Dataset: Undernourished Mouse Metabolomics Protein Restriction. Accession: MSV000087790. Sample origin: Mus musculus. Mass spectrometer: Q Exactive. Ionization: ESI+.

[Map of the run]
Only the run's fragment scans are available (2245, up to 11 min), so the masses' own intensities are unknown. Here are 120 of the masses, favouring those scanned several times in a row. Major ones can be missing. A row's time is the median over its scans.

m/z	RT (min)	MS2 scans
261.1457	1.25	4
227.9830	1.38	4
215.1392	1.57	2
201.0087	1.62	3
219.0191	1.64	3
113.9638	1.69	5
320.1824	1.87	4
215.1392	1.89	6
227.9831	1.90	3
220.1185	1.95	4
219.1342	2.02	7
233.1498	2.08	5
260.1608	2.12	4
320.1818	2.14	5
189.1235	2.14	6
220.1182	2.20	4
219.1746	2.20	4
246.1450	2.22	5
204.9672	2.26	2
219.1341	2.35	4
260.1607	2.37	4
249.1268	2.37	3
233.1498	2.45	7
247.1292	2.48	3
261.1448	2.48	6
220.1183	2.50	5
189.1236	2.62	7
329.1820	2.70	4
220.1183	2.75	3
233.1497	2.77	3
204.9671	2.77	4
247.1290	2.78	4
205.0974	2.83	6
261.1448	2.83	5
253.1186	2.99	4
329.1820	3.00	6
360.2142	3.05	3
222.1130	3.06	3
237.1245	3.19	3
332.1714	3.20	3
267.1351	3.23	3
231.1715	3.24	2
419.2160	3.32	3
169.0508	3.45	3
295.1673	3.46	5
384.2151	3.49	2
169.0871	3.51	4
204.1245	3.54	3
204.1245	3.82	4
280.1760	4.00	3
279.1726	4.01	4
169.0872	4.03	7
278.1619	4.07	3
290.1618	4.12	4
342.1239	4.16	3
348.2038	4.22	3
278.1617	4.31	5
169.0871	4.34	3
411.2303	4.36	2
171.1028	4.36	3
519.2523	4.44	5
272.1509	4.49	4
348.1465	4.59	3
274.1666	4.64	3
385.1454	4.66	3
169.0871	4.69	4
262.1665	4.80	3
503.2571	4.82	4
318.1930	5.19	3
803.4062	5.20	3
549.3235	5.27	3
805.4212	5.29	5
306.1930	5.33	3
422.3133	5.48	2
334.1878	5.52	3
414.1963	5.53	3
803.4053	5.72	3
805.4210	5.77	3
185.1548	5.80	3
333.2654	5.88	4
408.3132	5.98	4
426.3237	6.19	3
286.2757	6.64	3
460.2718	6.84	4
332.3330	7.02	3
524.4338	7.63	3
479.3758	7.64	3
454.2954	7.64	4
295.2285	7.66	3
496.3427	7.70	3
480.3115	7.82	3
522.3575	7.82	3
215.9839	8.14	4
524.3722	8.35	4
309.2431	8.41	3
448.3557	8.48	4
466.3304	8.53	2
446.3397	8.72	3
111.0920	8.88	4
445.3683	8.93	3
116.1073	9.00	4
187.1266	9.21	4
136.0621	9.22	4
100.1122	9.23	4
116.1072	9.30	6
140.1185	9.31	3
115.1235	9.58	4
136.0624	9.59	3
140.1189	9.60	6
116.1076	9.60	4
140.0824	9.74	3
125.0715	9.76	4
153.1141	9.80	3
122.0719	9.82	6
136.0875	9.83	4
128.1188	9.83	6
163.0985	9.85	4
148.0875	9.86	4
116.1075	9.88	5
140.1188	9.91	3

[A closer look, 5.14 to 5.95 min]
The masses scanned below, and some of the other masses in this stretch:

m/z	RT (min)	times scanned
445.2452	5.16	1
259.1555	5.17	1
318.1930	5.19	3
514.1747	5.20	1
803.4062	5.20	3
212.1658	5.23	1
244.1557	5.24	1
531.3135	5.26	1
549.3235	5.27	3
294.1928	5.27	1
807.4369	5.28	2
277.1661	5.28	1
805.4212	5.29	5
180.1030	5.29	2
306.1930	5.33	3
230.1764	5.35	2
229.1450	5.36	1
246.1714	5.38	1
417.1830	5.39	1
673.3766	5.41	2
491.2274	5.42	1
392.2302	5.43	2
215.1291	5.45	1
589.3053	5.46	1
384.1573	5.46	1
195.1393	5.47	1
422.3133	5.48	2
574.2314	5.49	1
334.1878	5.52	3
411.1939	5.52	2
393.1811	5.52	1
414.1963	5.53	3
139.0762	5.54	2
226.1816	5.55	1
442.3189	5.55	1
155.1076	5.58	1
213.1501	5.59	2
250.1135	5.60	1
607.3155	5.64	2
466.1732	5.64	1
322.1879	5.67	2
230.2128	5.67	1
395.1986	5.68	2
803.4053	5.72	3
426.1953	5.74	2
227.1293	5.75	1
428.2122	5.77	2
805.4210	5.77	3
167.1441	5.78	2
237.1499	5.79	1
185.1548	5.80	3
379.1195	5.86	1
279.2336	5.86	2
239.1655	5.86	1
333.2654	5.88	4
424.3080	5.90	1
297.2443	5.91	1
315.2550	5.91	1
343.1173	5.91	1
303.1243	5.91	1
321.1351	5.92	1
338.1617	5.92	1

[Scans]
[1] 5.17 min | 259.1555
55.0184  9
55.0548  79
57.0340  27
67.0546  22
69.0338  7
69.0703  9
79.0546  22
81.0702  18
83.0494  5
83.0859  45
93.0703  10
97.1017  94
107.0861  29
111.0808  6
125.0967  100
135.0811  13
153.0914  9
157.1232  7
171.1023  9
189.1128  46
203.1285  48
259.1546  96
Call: Ion C13H23O5+, likely [M+H]+ of C13H22O5; structure open. Class: Fatty Acyls.
Peak assignments:
  m/z 55.0184 C3H3O+
  m/z 55.0548 C4H7+
  m/z 57.0340 C3H5O+
  m/z 67.0546 C5H7+
  m/z 69.0338 C4H5O+
  m/z 69.0703 C5H9+
  m/z 79.0546 C6H7+
  m/z 81.0702 C6H9+
  m/z 83.0494 C5H7O+
  m/z 83.0859 C6H11+
  m/z 93.0703 C7H9+
  m/z 97.1017 C7H13+
  m/z 107.0861 C8H11+
  m/z 111.0808 C7H11O+
  m/z 125.0967 C8H13O+
  m/z 135.0811 C9H11O+
  m/z 153.0914 C9H13O2+
  m/z 157.1232 C9H17O2+
  m/z 171.1023 C9H15O3+ (C4H8O2 lost)
  m/z 189.1128 C9H17O4+ (C4H6O lost)
  m/z 203.1285 C10H19O4+ (C3H4O lost)
  m/z 259.1546 C13H23O5+ (precursor)
Possible structures for C13H22O5 [M+H]+ (probability):
  COC(=O)CCCCCCCC(=O)OCC1CO1 (in silico) (0.05)
  9-[(3-methyloxiran-2-yl)methoxy]-9-oxononanoic acid, CC1OC1COC(=O)CCCCCCCC(=O)O (0.04)
  10-(oxiran-2-ylmethoxy)-10-oxodecanoic acid, O=C(O)CCCCCCCCC(=O)OCC1CO1 (0.03)
  not listed (0.88)

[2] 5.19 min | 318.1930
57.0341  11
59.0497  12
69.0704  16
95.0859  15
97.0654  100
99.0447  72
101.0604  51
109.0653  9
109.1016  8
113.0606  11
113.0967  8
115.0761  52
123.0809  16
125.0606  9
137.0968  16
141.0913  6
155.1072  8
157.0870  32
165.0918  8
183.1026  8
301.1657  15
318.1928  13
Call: The ion is C15H28NO6+.
Peak assignments:
  m/z 57.0341 C3H5O+
  m/z 59.0497 C3H7O+
  m/z 69.0704 C5H9+
  m/z 95.0859 C7H11+
  m/z 97.0654 C6H9O+
  m/z 99.0447 C5H7O2+
  m/z 101.0604 C5H9O2+
  m/z 109.0653 C7H9O+
  m/z 109.1016 C8H13+
  m/z 113.0606 C6H9O2+
  m/z 113.0967 C7H13O+
  m/z 115.0761 C6H11O2+
  m/z 123.0809 C8H11O+
  m/z 125.0606 C7H9O2+
  m/z 137.0968 C9H13O+
  m/z 141.0913 C8H13O2+
  m/z 155.1072 C9H15O2+
  m/z 157.0870 C8H13O3+
  m/z 165.0918 C10H13O2+
  m/z 183.1026 C10H15O3+
  m/z 301.1657 C15H25O6+ (NH3 lost)
  m/z 318.1928 C15H28NO6+ (precursor)

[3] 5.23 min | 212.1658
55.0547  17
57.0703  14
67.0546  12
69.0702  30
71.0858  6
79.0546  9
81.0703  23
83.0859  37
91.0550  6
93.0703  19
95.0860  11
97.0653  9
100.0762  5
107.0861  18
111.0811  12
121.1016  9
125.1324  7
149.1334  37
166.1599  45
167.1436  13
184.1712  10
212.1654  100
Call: Level 3: related to the [M+H-H2O]+ ion of Dodecanedioic acid, O=C(O)CCCCCCCCCCC(=O)O, with +HN -O (-0.9840 Da). Ion formula C12H22NO2+. Treat the relationship as a lead only.
Peak assignments:
  m/z 55.0547 C4H7+
  m/z 57.0703 C4H9+
  m/z 67.0546 C5H7+
  m/z 69.0702 C5H9+
  m/z 71.0858 C5H11+
  m/z 79.0546 C6H7+
  m/z 81.0703 C6H9+
  m/z 83.0859 C6H11+
  m/z 91.0550 C7H7+
  m/z 93.0703 C7H9+
  m/z 95.0860 C7H11+
  m/z 97.0653 C6H9O+
  m/z 107.0861 C8H11+
  m/z 111.0811 C7H11O+
  m/z 121.1016 C9H13+ (C3H9NO2 lost)
  m/z 125.1324 C9H17+ (C3H5NO2 lost)
  m/z 149.1334 C11H17+ (CH5NO2 lost)
  m/z 166.1599 C11H20N+ (CH2O2 lost)
  m/z 167.1436 C11H19O+ (CH3NO lost)
  m/z 212.1654 C12H22NO2+ (precursor)

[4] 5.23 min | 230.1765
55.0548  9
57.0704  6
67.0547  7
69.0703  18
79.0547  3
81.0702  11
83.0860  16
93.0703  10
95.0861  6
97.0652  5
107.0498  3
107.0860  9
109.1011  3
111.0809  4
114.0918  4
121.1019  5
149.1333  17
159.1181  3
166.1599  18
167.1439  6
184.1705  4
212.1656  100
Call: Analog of Dodecanedioic acid (O=C(O)CCCCCCCCCCC(=O)O); mass difference -0.9840, +HN -O. So [M+H]+ of C12H23NO3. The scaffold is a hypothesis.
Peak assignments:
  m/z 55.0548 C4H7+
  m/z 57.0704 C4H9+
  m/z 67.0547 C5H7+
  m/z 69.0703 C5H9+
  m/z 79.0547 C6H7+
  m/z 81.0702 C6H9+
  m/z 83.0860 C6H11+
  m/z 93.0703 C7H9+
  m/z 95.0861 C7H11+
  m/z 97.0652 C6H9O+
  m/z 107.0860 C8H11+
  m/z 109.1011 C8H13+
  m/z 111.0809 C7H11O+
  m/z 114.0918 C6H12NO+
  m/z 121.1019 C9H13+
  m/z 149.1333 C11H17+
  m/z 159.1181 C12H15+
  m/z 166.1599 C11H20N+ (CH2O2 + H2O lost)
  m/z 167.1439 C11H19O+ (CH5NO2 lost)
  m/z 184.1705 C11H22NO+ (CH2O2 lost)
  m/z 212.1656 C12H22NO2+ (H2O lost)

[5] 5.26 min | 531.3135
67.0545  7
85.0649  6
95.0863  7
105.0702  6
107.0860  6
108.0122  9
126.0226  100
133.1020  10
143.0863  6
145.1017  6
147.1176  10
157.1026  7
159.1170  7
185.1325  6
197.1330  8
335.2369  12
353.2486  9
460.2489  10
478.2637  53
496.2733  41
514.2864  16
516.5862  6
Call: Ion C26H47N2O7S+, likely [M+NH4]+ of C26H43NO7S; structure open. Class: Steroids and steroid derivatives.
Peak assignments:
  m/z 67.0545 C5H7+
  m/z 85.0649 C5H9O+
  m/z 95.0863 C7H11+
  m/z 105.0702 C8H9+
  m/z 107.0860 C8H11+
  m/z 108.0122 C2H6NO2S+
  m/z 126.0226 C2H8NO3S+
  m/z 133.1020 C10H13+
  m/z 143.0863 C11H11+
  m/z 145.1017 C11H13+
  m/z 147.1176 C11H15+
  m/z 157.1026 C12H13+
  m/z 159.1170 C12H15+
  m/z 185.1325 C14H17+
  m/z 197.1330 C15H17+
  m/z 460.2489 C23H40O7S+•
  m/z 478.2637 C26H40NO5S+ (2 H2O + NH3 lost)
  m/z 496.2733 C26H42NO6S+ (H2O + NH3 lost)
  m/z 514.2864 C26H44NO7S+ (NH3 lost)
Possible structures for C26H43NO7S [M+NH4]+ (probability):
  7-oxo-taurodeoxycholate, CC(CCC(=O)NCCS(=O)(=O)O)C1CCC2C3C(=O)CC4CC(O)CCC4(C)C3CC(O)C12C (0.17)
  CC(CCC(=O)NCCS(=O)(=O)O)C1CCC2C3C(=O)C(O)C4CC(O)CCC4(C)C3CCC12C (in silico) (0.09)
  not listed (0.74)

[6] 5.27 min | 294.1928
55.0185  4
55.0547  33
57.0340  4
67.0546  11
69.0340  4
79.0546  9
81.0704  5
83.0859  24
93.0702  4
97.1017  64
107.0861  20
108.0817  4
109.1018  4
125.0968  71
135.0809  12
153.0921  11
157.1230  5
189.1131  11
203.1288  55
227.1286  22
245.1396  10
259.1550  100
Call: Ion C13H28NO6+, likely [M+NH4]+ of C13H24O6; structure open.
Peak assignments:
  m/z 55.0547 C4H7+
  m/z 57.0340 C3H5O+
  m/z 67.0546 C5H7+
  m/z 69.0340 C4H5O+
  m/z 79.0546 C6H7+
  m/z 81.0704 C6H9+
  m/z 83.0859 C6H11+
  m/z 93.0702 C7H9+
  m/z 97.1017 C7H13+
  m/z 107.0861 C8H11+
  m/z 125.0968 C8H13O+
  m/z 135.0809 C9H11O+
  m/z 153.0921 C9H13O2+
  m/z 157.1230 C9H17O2+
  m/z 189.1131 C9H17O4+
  m/z 203.1288 C10H19O4+ (C3H9NO2 lost)
  m/z 227.1286 C12H19O4+
  m/z 245.1396 C12H21O5+
  m/z 259.1550 C13H23O5+ (H2O + NH3 lost)
Possible structures for C13H24O6 [M+NH4]+ (probability):
  9-O-(2,3-dihydroxypropyl) 1-O-methyl nonanedioate, COC(=O)CCCCCCCC(=O)OCC(O)CO (in silico) (0.09)
  COC(=O)CCCCCCCC(=O)OC(CO)CO (in silico) (0.03)
  not listed (0.88)

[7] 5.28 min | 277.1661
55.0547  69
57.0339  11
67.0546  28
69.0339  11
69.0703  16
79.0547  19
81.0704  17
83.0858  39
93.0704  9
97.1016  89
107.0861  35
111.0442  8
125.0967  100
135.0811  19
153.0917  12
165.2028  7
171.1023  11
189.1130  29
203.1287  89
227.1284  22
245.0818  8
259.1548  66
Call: Comes out with scan 6, and together they fit one molecule, C13H24O6, as [M+NH4]+ there and [M+H]+ here. So this ion is probably C13H25O6+.
Peak assignments:
  m/z 55.0547 C4H7+
  m/z 57.0339 C3H5O+
  m/z 67.0546 C5H7+
  m/z 69.0339 C4H5O+
  m/z 69.0703 C5H9+
  m/z 79.0547 C6H7+
  m/z 81.0704 C6H9+
  m/z 83.0858 C6H11+
  m/z 93.0704 C7H9+
  m/z 97.1016 C7H13+
  m/z 107.0861 C8H11+
  m/z 125.0967 C8H13O+
  m/z 135.0811 C9H11O+
  m/z 171.1023 C9H15O3+
  m/z 189.1130 C9H17O4+ (C4H8O2 lost)
  m/z 259.1548 C13H23O5+ (H2O lost)

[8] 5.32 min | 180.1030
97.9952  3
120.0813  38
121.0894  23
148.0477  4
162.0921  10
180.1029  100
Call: Ion C10H14NO2+, likely [M+H]+ of C10H13NO2; structure open. Class: Pyridines and derivatives.
Peak assignments:
  m/z 120.0813 C8H10N+ (C2H4O2 lost)
  m/z 121.0894 C8H11N+•
  m/z 162.0921 C10H12NO+ (H2O lost)
  m/z 180.1029 C10H14NO2+ (precursor)

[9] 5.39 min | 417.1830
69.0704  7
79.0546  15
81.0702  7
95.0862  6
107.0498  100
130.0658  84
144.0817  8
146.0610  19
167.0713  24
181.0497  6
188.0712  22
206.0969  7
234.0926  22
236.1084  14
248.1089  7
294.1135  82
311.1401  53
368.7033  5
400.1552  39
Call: Ion C25H25N2O4+, likely [M+H]+ of C25H24N2O4; structure open.
Peak assignments:
  m/z 69.0704 C5H9+
  m/z 79.0546 C6H7+
  m/z 81.0702 C6H9+
  m/z 95.0862 C7H11+
  m/z 107.0498 C7H7O+
  m/z 130.0658 C9H8N+
  m/z 144.0817 C10H10N+
  m/z 146.0610 C9H8NO+
  m/z 167.0713 C9H11O3+
  m/z 181.0497 C9H9O4+
  m/z 188.0712 C11H10NO2+
  m/z 206.0969 C15H12N+
  m/z 234.0926 C16H12NO+
  m/z 236.1084 C16H14NO+
  m/z 248.1089 C17H14NO+
  m/z 294.1135 C18H16NO3+
  m/z 311.1401 C18H19N2O3+
  m/z 400.1552 C25H22NO4+ (NH3 lost)

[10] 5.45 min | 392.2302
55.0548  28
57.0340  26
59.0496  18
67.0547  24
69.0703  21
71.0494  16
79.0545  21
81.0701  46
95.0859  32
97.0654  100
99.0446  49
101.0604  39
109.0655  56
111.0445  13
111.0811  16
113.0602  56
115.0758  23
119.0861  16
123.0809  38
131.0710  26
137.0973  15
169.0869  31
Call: Ion C18H34NO8+, likely [M+NH4]+ of C18H30O8; structure open.
Peak assignments:
  m/z 55.0548 C4H7+
  m/z 57.0340 C3H5O+
  m/z 59.0496 C3H7O+
  m/z 67.0547 C5H7+
  m/z 69.0703 C5H9+
  m/z 71.0494 C4H7O+
  m/z 79.0545 C6H7+
  m/z 81.0701 C6H9+
  m/z 95.0859 C7H11+
  m/z 97.0654 C6H9O+
  m/z 99.0446 C5H7O2+
  m/z 101.0604 C5H9O2+
  m/z 109.0655 C7H9O+
  m/z 111.0445 C6H7O2+
  m/z 111.0811 C7H11O+
  m/z 113.0602 C6H9O2+
  m/z 115.0758 C6H11O2+
  m/z 119.0861 C9H11+
  m/z 123.0809 C8H11O+
  m/z 131.0710 C6H11O3+
  m/z 137.0973 C9H13O+
  m/z 169.0869 C9H13O3+
Possible structures for C18H30O8 [M+NH4]+ (probability):
  CC(OCC1CO1)C(OCC1CO1)C(OCC1CO1)C(C)OCC1CO1 (0.07)
  C(OCC(COCC1CO1)C(COCC1CO1)COCC1CO1)C1CO1 (0.04)
  not listed (0.89)

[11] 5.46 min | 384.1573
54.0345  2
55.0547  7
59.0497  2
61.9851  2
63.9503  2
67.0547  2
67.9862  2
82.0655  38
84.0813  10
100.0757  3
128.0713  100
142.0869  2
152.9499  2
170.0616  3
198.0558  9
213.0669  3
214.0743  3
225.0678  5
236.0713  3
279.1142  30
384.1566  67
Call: Formula candidates: C20H22N3O5+, score 0.58. The first would be C20H21N3O5 as [M+H]+. If C20H22N3O5+: peaks explained: 279.1142 C17H15N2O2+, 225.0678 C13H9N2O2+, 198.0558 C12H8NO2+, 128.0713 C6H10NO2+, 84.0813 C5H10N+, 82.0655 C5H8N+, 55.0547 C4H7+.

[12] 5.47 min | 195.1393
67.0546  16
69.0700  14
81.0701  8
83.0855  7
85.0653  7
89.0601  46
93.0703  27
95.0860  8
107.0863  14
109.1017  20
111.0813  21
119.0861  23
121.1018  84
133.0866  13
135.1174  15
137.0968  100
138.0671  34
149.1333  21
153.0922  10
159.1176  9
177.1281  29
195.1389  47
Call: Ion C12H19O2+, likely [M+H]+ of C12H18O2; structure open.
Peak assignments:
  m/z 67.0546 C5H7+
  m/z 69.0700 C5H9+
  m/z 81.0701 C6H9+
  m/z 83.0855 C6H11+
  m/z 85.0653 C5H9O+
  m/z 93.0703 C7H9+
  m/z 95.0860 C7H11+
  m/z 107.0863 C8H11+ (C4H8O2 lost)
  m/z 109.1017 C8H13+ (C4H6O2 lost)
  m/z 111.0813 C7H11O+ (C5H8O lost)
  m/z 119.0861 C9H11+ (C3H8O2 lost)
  m/z 121.1018 C9H13+ (C3H6O2 lost)
  m/z 135.1174 C10H15+ (C2H4O2 lost)
  m/z 137.0968 C9H13O+ (C3H6O lost)
  m/z 138.0671 C8H10O2+•
  m/z 149.1333 C11H17+ (CH2O2 lost)
  m/z 153.0922 C9H13O2+ (C3H6 lost)
  m/z 159.1176 C12H15+ (2 H2O lost)
  m/z 177.1281 C12H17O+ (H2O lost)
  m/z 195.1389 C12H19O2+ (precursor)

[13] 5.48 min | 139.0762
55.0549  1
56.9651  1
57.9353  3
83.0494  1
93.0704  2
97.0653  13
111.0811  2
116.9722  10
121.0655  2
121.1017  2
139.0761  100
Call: The ion is C8H11O2+.
Peak assignments:
  m/z 55.0549 C4H7+ (C4H4O2 lost)
  m/z 83.0494 C5H7O+ (C3H4O lost)
  m/z 93.0704 C7H9+ (CH2O2 lost)
  m/z 97.0653 C6H9O+ (C2H2O lost)
  m/z 111.0811 C7H11O+ (CO lost)
  m/z 121.0655 C8H9O+ (H2O lost)
  m/z 139.0761 C8H11O2+ (precursor)

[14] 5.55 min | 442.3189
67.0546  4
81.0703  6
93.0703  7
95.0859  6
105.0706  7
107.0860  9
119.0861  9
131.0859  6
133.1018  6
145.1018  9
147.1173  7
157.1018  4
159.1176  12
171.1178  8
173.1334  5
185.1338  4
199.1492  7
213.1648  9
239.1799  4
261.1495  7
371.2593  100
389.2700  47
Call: The ion is C24H44NO6+. Class: Steroids and steroid derivatives.
Peak assignments:
  m/z 67.0546 C5H7+
  m/z 81.0703 C6H9+
  m/z 93.0703 C7H9+
  m/z 95.0859 C7H11+
  m/z 105.0706 C8H9+
  m/z 107.0860 C8H11+
  m/z 119.0861 C9H11+
  m/z 131.0859 C10H11+
  m/z 133.1018 C10H13+
  m/z 145.1018 C11H13+
  m/z 147.1173 C11H15+
  m/z 157.1018 C12H13+
  m/z 159.1176 C12H15+
  m/z 171.1178 C13H15+
  m/z 173.1334 C13H17+
  m/z 185.1338 C14H17+
  m/z 199.1492 C15H19+
  m/z 213.1648 C16H21+
  m/z 239.1799 C18H23+
  m/z 371.2593 C24H35O3+
  m/z 389.2700 C24H37O4+ (2 H2O + NH3 lost)

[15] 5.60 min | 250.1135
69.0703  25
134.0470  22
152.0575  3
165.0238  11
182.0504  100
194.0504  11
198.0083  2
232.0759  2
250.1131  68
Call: Tentatively N-(3-methylbut-2-enyl)-2-methylsulfanyl-7H-purin-6-amine, CSc1nc(NCC=C(C)C)c2[nH]cnc2n1 (C11H15N5S, [M+H]+).
Peak assignments:
  m/z 69.0703 C5H9+
  m/z 134.0470 C5H4N5+
  m/z 165.0238 C6H5N4S+ (C5H11N lost)
  m/z 182.0504 C6H8N5S+ (C5H8 lost)
  m/z 194.0504 C7H8N5S+ (C4H8 lost)
  m/z 250.1131 C11H16N5S+ (precursor)
Possible structures for C11H15N5S [M+H]+ (probability):
  N-(3-methylbut-2-enyl)-2-methylsulfanyl-7H-purin-6-amine, CSc1nc(NCC=C(C)C)c2[nH]cnc2n1 (0.61)
  not listed (0.39)

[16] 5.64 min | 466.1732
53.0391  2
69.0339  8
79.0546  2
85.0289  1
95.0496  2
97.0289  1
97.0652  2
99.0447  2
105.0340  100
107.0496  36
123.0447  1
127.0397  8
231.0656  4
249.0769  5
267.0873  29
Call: Ion C22H28NO10+, likely [M+NH4]+ of C22H24O10; structure open.
Peak assignments:
  m/z 69.0339 C4H5O+
  m/z 105.0340 C7H5O+
  m/z 107.0496 C7H7O+
  m/z 127.0397 C6H7O3+
  m/z 249.0769 C13H13O5+
  m/z 267.0873 C13H15O6+

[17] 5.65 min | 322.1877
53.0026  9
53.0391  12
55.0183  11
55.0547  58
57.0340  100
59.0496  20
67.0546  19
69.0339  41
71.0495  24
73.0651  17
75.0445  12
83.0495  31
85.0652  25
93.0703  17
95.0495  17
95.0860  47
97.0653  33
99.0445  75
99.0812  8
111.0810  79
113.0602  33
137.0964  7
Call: Ion C14H28NO7+, likely [M+NH4]+ of C14H24O7; structure open.
Peak assignments:
  m/z 53.0026 C3HO+
  m/z 53.0391 C4H5+
  m/z 55.0183 C3H3O+
  m/z 55.0547 C4H7+
  m/z 57.0340 C3H5O+
  m/z 59.0496 C3H7O+
  m/z 67.0546 C5H7+
  m/z 69.0339 C4H5O+
  m/z 71.0495 C4H7O+
  m/z 73.0651 C4H9O+
  m/z 75.0445 C3H7O2+
  m/z 83.0495 C5H7O+
  m/z 85.0652 C5H9O+
  m/z 93.0703 C7H9+
  m/z 95.0495 C6H7O+
  m/z 95.0860 C7H11+
  m/z 97.0653 C6H9O+
  m/z 99.0445 C5H7O2+
  m/z 99.0812 C6H11O+
  m/z 111.0810 C7H11O+
  m/z 113.0602 C6H9O2+
  m/z 137.0964 C9H13O+
Possible structures for C14H24O7 [M+NH4]+ (probability):
  OCC(COCC1CO1)(COCC1CO1)COCC1CO1 (0.07)
  1,2,4-tris(oxiran-2-ylmethoxy)pentan-3-ol, CC(OCC1CO1)C(O)C(COCC1CO1)OCC1CO1 (0.03)
  not listed (0.90)

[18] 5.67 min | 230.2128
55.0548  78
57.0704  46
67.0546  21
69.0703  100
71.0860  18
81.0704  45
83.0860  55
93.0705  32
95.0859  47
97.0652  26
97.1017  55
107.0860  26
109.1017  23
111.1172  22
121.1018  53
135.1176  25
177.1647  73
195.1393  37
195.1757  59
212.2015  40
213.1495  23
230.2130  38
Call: Ion C13H28NO2+, likely [M+H]+ of C13H27NO2; structure open. Class: Fatty Acyls.
Peak assignments:
  m/z 55.0548 C4H7+
  m/z 57.0704 C4H9+
  m/z 67.0546 C5H7+
  m/z 69.0703 C5H9+
  m/z 71.0860 C5H11+
  m/z 81.0704 C6H9+
  m/z 83.0860 C6H11+
  m/z 93.0705 C7H9+
  m/z 95.0859 C7H11+
  m/z 97.0652 C6H9O+
  m/z 97.1017 C7H13+
  m/z 107.0860 C8H11+
  m/z 109.1017 C8H13+
  m/z 111.1172 C8H15+
  m/z 121.1018 C9H13+
  m/z 135.1176 C10H15+
  m/z 177.1647 C13H21+ (2 H2O + NH3 lost)
  m/z 195.1757 C13H23O+ (H2O + NH3 lost)
  m/z 212.2015 C13H26NO+ (H2O lost)
  m/z 230.2130 C13H28NO2+ (precursor)
Possible structures for C13H27NO2 [M+H]+ (probability):
  NC(=O)CCCCCCCCCCCCO (in silico) (0.07)
  13-amino-tridecanoic acid, NCCCCCCCCCCCCC(=O)O (0.05)
  12-aminotridecanoic acid, CC(N)CCCCCCCCCCC(=O)O (0.05)
  not listed (0.83)

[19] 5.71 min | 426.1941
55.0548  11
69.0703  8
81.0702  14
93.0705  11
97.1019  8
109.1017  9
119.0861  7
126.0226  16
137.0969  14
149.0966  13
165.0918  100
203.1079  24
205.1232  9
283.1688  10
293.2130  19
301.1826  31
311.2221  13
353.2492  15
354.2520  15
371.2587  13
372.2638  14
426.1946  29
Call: Best ion formula, uncertain: C21H32NO6S+.
Peak assignments:
  m/z 55.0548 C4H7+
  m/z 69.0703 C5H9+
  m/z 81.0702 C6H9+
  m/z 93.0705 C7H9+
  m/z 97.1019 C7H13+
  m/z 109.1017 C8H13+
  m/z 119.0861 C9H11+
  m/z 126.0226 C2H8NO3S+
  m/z 137.0969 C9H13O+
  m/z 149.0966 C10H13O+
  m/z 165.0918 C10H13O2+
  m/z 203.1079 C13H15O2+
  m/z 205.1232 C13H17O2+
  m/z 283.1688 C19H23O2+
  m/z 293.2130 C18H29O3+
  m/z 311.2221 C18H31O4+
  m/z 426.1946 C21H32NO6S+ (precursor)

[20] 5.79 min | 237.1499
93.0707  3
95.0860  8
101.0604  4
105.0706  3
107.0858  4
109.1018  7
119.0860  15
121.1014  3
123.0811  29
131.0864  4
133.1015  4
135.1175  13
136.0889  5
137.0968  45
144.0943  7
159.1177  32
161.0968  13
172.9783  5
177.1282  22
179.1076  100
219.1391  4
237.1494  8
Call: The ion is C14H21O3+.
Peak assignments:
  m/z 95.0860 C7H11+
  m/z 101.0604 C5H9O2+
  m/z 109.1018 C8H13+
  m/z 119.0860 C9H11+
  m/z 123.0811 C8H11O+
  m/z 133.1015 C10H13+
  m/z 135.1175 C10H15+
  m/z 137.0968 C9H13O+
  m/z 159.1177 C12H15+ (C2H6O3 lost)
  m/z 161.0968 C11H13O+ (C3H8O2 lost)
  m/z 177.1282 C12H17O+ (C2H4O2 lost)
  m/z 179.1076 C11H15O2+ (C3H6O lost)
  m/z 219.1391 C14H19O2+ (H2O lost)
  m/z 237.1494 C14H21O3+ (precursor)

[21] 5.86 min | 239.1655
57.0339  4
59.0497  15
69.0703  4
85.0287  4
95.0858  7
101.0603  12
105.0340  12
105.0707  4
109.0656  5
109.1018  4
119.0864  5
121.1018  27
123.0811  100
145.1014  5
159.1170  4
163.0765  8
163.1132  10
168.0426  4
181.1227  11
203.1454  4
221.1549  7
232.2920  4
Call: The ion is C14H23O3+.
Peak assignments:
  m/z 57.0339 C3H5O+
  m/z 59.0497 C3H7O+
  m/z 69.0703 C5H9+
  m/z 95.0858 C7H11+
  m/z 101.0603 C5H9O2+
  m/z 105.0340 C7H5O+
  m/z 105.0707 C8H9+
  m/z 109.0656 C7H9O+
  m/z 119.0864 C9H11+
  m/z 121.1018 C9H13+
  m/z 123.0811 C8H11O+
  m/z 145.1014 C11H13+
  m/z 159.1170 C12H15+
  m/z 163.1132 C11H15O+ (C3H8O2 lost)
  m/z 181.1227 C11H17O2+ (C3H6O lost)
  m/z 221.1549 C14H21O2+ (H2O lost)

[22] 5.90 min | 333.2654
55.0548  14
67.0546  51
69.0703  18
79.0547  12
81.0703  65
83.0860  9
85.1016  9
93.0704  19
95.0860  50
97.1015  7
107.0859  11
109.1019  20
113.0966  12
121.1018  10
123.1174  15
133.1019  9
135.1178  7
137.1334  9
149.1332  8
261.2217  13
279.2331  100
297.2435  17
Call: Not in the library, but it fragments like 13,14-dihydro Prostaglandin F1-alpha (CCCCCC(O)CCC1C(O)CC(O)C1CCCCCCC(=O)O) offset by -26.0157 = -C2H2. Ion C18H37O5+, neutral C18H36O5. Reads as C2H2 fewer. The scaffold is a hypothesis.
Peak assignments:
  m/z 55.0548 C4H7+
  m/z 67.0546 C5H7+
  m/z 69.0703 C5H9+
  m/z 79.0547 C6H7+
  m/z 81.0703 C6H9+
  m/z 83.0860 C6H11+
  m/z 93.0704 C7H9+
  m/z 95.0860 C7H11+
  m/z 97.1015 C7H13+
  m/z 107.0859 C8H11+
  m/z 109.1019 C8H13+
  m/z 121.1018 C9H13+
  m/z 123.1174 C9H15+
  m/z 133.1019 C10H13+
  m/z 135.1178 C10H15+
  m/z 137.1334 C10H17+
  m/z 149.1332 C11H17+
  m/z 261.2217 C18H29O+
  m/z 279.2331 C18H31O2+ (3 H2O lost)
  m/z 297.2435 C18H33O3+ (2 H2O lost)

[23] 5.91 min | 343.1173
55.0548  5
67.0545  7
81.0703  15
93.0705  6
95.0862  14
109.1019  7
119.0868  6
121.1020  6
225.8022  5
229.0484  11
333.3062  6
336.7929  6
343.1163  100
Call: Best ion formula, uncertain: C17H20NaO6+.
Peak assignments:
  m/z 55.0548 C4H7+
  m/z 67.0545 C5H7+
  m/z 81.0703 C6H9+
  m/z 93.0705 C7H9+
  m/z 95.0862 C7H11+
  m/z 109.1019 C8H13+
  m/z 119.0868 C9H11+
  m/z 121.1020 C9H13+
  m/z 229.0484 C11H10NaO4+
  m/z 343.1163 C17H20NaO6+ (precursor)

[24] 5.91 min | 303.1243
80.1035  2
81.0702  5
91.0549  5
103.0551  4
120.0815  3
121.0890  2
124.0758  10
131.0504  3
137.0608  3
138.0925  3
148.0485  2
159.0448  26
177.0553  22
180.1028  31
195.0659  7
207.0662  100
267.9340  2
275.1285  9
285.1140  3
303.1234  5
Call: Likely mycophenolic acid, COc1c(C)c2c(c(O)c1CC=C(C)CCC(=O)O)C(=O)OC2 (C17H20O6, [M+H-H2O]+). Class: Isocoumarans.
Peak assignments:
  m/z 81.0702 C6H9+
  m/z 91.0549 C7H7+ benzyl/tropylium
  m/z 159.0448 C10H7O2+
  m/z 177.0553 C10H9O3+
  m/z 195.0659 C10H11O4+ from *c1c(O)c2c(c(C)c1OC)COC2=O
  m/z 207.0662 C11H11O4+ from *Cc1c(O)c2c(c(C)c1OC)COC2=O
  m/z 275.1285 C16H19O4+ (CO lost)
  m/z 303.1234 C17H19O5+ (precursor)
Possible structures for C17H20O6 [M+H-H2O]+ (probability):
  mycophenolic acid, COc1c(C)c2c(c(O)c1CC=C(C)CCC(=O)O)C(=O)OC2 (0.84)
  COc1c(C)c2c(c(O)c1CC=C(C)CCC(=O)O)CC(=O)O2 (0.03)
  not listed (0.13)

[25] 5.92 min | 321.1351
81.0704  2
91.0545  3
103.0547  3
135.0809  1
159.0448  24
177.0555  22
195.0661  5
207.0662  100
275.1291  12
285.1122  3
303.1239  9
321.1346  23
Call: Comes out with scan 24, and together they fit one molecule, C17H20O6, as [M+H-H2O]+ there and [M+H]+ here. Putatively mycophenolic acid (C17H20O6, [M+H]+): COc1c(C)c2c(c(O)c1CC=C(C)CCC(=O)O)C(=O)OC2. Compound class: Organoheterocyclic compounds > Isocoumarans.
Peak assignments:
  m/z 81.0704 C6H9+
  m/z 91.0545 C7H7+ benzyl/tropylium
  m/z 103.0547 C8H7+
  m/z 135.0809 C9H11O+
  m/z 159.0448 C10H7O2+
  m/z 177.0555 C10H9O3+
  m/z 195.0661 C10H11O4+ from *c1c(O)c2c(c(C)c1OC)COC2=O
  m/z 207.0662 C11H11O4+ from *Cc1c(O)c2c(c(C)c1OC)COC2=O
  m/z 275.1291 C16H19O4+ (CH2O2 lost)
  m/z 285.1122 C17H17O4+ (2 H2O lost)
  m/z 303.1239 C17H19O5+ (H2O lost)
  m/z 321.1346 C17H21O6+ (precursor)

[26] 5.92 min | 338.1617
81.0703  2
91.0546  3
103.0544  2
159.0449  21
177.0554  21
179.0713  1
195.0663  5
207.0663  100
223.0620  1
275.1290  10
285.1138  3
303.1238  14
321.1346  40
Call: Elutes with scan 24, and together they fit one molecule, C17H20O6, as [M+H-H2O]+ there and [M+NH4]+ here. C17H20O6, seen as [M+NH4]+. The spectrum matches mycophenolic acid, COc1c(C)c2c(c(O)c1CC=C(C)CCC(=O)O)C(=O)OC2 (MSI level 2). Isomers are not excluded. Compound class: Isocoumarans.
Peak assignments:
  m/z 81.0703 C6H9+
  m/z 91.0546 C7H7+ benzyl/tropylium
  m/z 103.0544 C8H7+
  m/z 159.0449 C10H7O2+
  m/z 177.0554 C10H9O3+
  m/z 179.0713 C10H11O3+
  m/z 195.0663 C10H11O4+ from *c1c(O)c2c(c(C)c1OC)COC2=O
  m/z 207.0663 C11H11O4+ from *Cc1c(O)c2c(c(C)c1OC)COC2=O
  m/z 223.0620 C11H11O5+
  m/z 275.1290 C16H19O4+ from *CCC(C)=CCc1c(O)c2c(c(C)c1OC)COC2=O
  m/z 285.1138 C17H17O4+ (2 H2O + NH3 lost)
  m/z 303.1238 C17H19O5+ (H2O + NH3 lost)
  m/z 321.1346 C17H21O6+ (NH3 lost)

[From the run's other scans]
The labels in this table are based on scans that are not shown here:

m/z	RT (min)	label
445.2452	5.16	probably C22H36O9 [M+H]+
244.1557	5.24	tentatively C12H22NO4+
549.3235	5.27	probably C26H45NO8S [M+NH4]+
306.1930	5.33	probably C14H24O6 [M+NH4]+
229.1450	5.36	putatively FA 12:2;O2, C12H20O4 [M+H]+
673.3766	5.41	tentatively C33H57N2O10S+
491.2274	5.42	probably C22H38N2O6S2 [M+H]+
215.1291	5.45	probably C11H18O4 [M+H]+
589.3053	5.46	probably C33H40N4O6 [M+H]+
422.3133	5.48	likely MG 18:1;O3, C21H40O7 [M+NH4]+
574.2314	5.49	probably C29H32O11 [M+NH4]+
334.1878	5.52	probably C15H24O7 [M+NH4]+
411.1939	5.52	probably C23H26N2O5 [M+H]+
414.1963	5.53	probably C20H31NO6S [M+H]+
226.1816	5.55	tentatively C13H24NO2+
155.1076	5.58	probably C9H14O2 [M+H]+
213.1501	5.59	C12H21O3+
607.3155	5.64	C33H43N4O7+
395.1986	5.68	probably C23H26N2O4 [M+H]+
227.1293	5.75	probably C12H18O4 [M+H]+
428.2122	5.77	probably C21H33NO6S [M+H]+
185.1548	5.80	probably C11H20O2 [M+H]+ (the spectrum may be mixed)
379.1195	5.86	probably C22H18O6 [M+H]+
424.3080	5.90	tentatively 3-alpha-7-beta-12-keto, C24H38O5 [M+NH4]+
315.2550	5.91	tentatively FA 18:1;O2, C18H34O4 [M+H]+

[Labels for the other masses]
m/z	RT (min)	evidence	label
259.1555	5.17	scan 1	probably C13H22O5 [M+H]+
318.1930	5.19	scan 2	C15H28NO6+
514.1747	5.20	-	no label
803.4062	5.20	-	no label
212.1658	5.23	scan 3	C12H22NO2+
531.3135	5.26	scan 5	probably C26H43NO7S [M+NH4]+
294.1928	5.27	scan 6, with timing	probably [M+NH4]+ of the molecule that gives 277.1661 (C13H24O6)
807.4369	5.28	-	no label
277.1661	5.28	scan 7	probably C13H24O6 [M+H]+
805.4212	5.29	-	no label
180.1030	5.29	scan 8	probably C10H13NO2 [M+H]+
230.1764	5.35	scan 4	probably C12H23NO3 [M+H]+
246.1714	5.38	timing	probably [M+NH4]+ of the molecule that gives 229.1450 (putatively FA 12:2;O2)
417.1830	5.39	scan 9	probably C25H24N2O4 [M+H]+
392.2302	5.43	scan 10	probably C18H30O8 [M+NH4]+
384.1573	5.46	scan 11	no label
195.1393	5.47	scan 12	probably C12H18O2 [M+H]+
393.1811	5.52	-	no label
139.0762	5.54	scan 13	C8H11O2+
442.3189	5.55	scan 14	C24H44NO6+
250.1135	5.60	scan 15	tentatively N-(3-methylbut-2-enyl)-2-methylsulfanyl-7H-purin-6-amine, C11H15N5S [M+H]+
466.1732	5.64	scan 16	probably C22H24O10 [M+NH4]+
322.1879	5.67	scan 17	probably C14H24O7 [M+NH4]+
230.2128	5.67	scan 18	probably C13H27NO2 [M+H]+
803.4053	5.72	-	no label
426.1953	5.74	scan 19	tentatively C21H32NO6S+
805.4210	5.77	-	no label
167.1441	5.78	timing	probably [M+H-H2O]+ of the molecule that gives 185.1548 (C11H20O2)
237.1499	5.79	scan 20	C14H21O3+
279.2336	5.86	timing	probably [M+H-2H2O]+ of the molecule that gives 315.2550 (tentatively FA 18:1;O2)
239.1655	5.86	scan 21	C14H23O3+
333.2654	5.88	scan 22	C18H37O5+
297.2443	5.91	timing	probably [M+H-H2O]+ of the molecule that gives 315.2550 (tentatively FA 18:1;O2)
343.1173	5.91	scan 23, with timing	probably [M+Na]+ of the molecule that gives 321.1351 (putatively mycophenolic acid)
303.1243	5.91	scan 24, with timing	probably [M+H-H2O]+ of the molecule that gives 321.1351 (putatively mycophenolic acid)
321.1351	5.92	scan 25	putatively mycophenolic acid, C17H20O6 [M+H]+
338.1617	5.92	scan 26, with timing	probably [M+NH4]+ of the molecule that gives 321.1351 (putatively mycophenolic acid)

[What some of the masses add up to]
- At 5.28 min, 2 masses probably come from one molecule, C13H24O6: 277.1661 [M+H]+ and 294.1928 [M+NH4]+.
- At 5.36 min, 2 masses probably come from one molecule, putatively FA 12:2;O2 (C12H20O4): 229.1450 [M+H]+ and 246.1714 [M+NH4]+.
- At 5.80 min, 2 masses probably come from one molecule, C11H20O2: 185.1548 [M+H]+ and 167.1441 [M+H-H2O]+.
- At 5.91 min, 3 masses probably come from one molecule, tentatively FA 18:1;O2 (C18H34O4): 315.2550 [M+H]+, 297.2443 [M+H-H2O]+ and 279.2336 [M+H-2H2O]+.
- At 5.92 min, 4 masses probably come from one molecule, putatively mycophenolic acid (C17H20O6): 321.1351 [M+H]+, 343.1173 [M+Na]+, 338.1617 [M+NH4]+ and 303.1243 [M+H-H2O]+.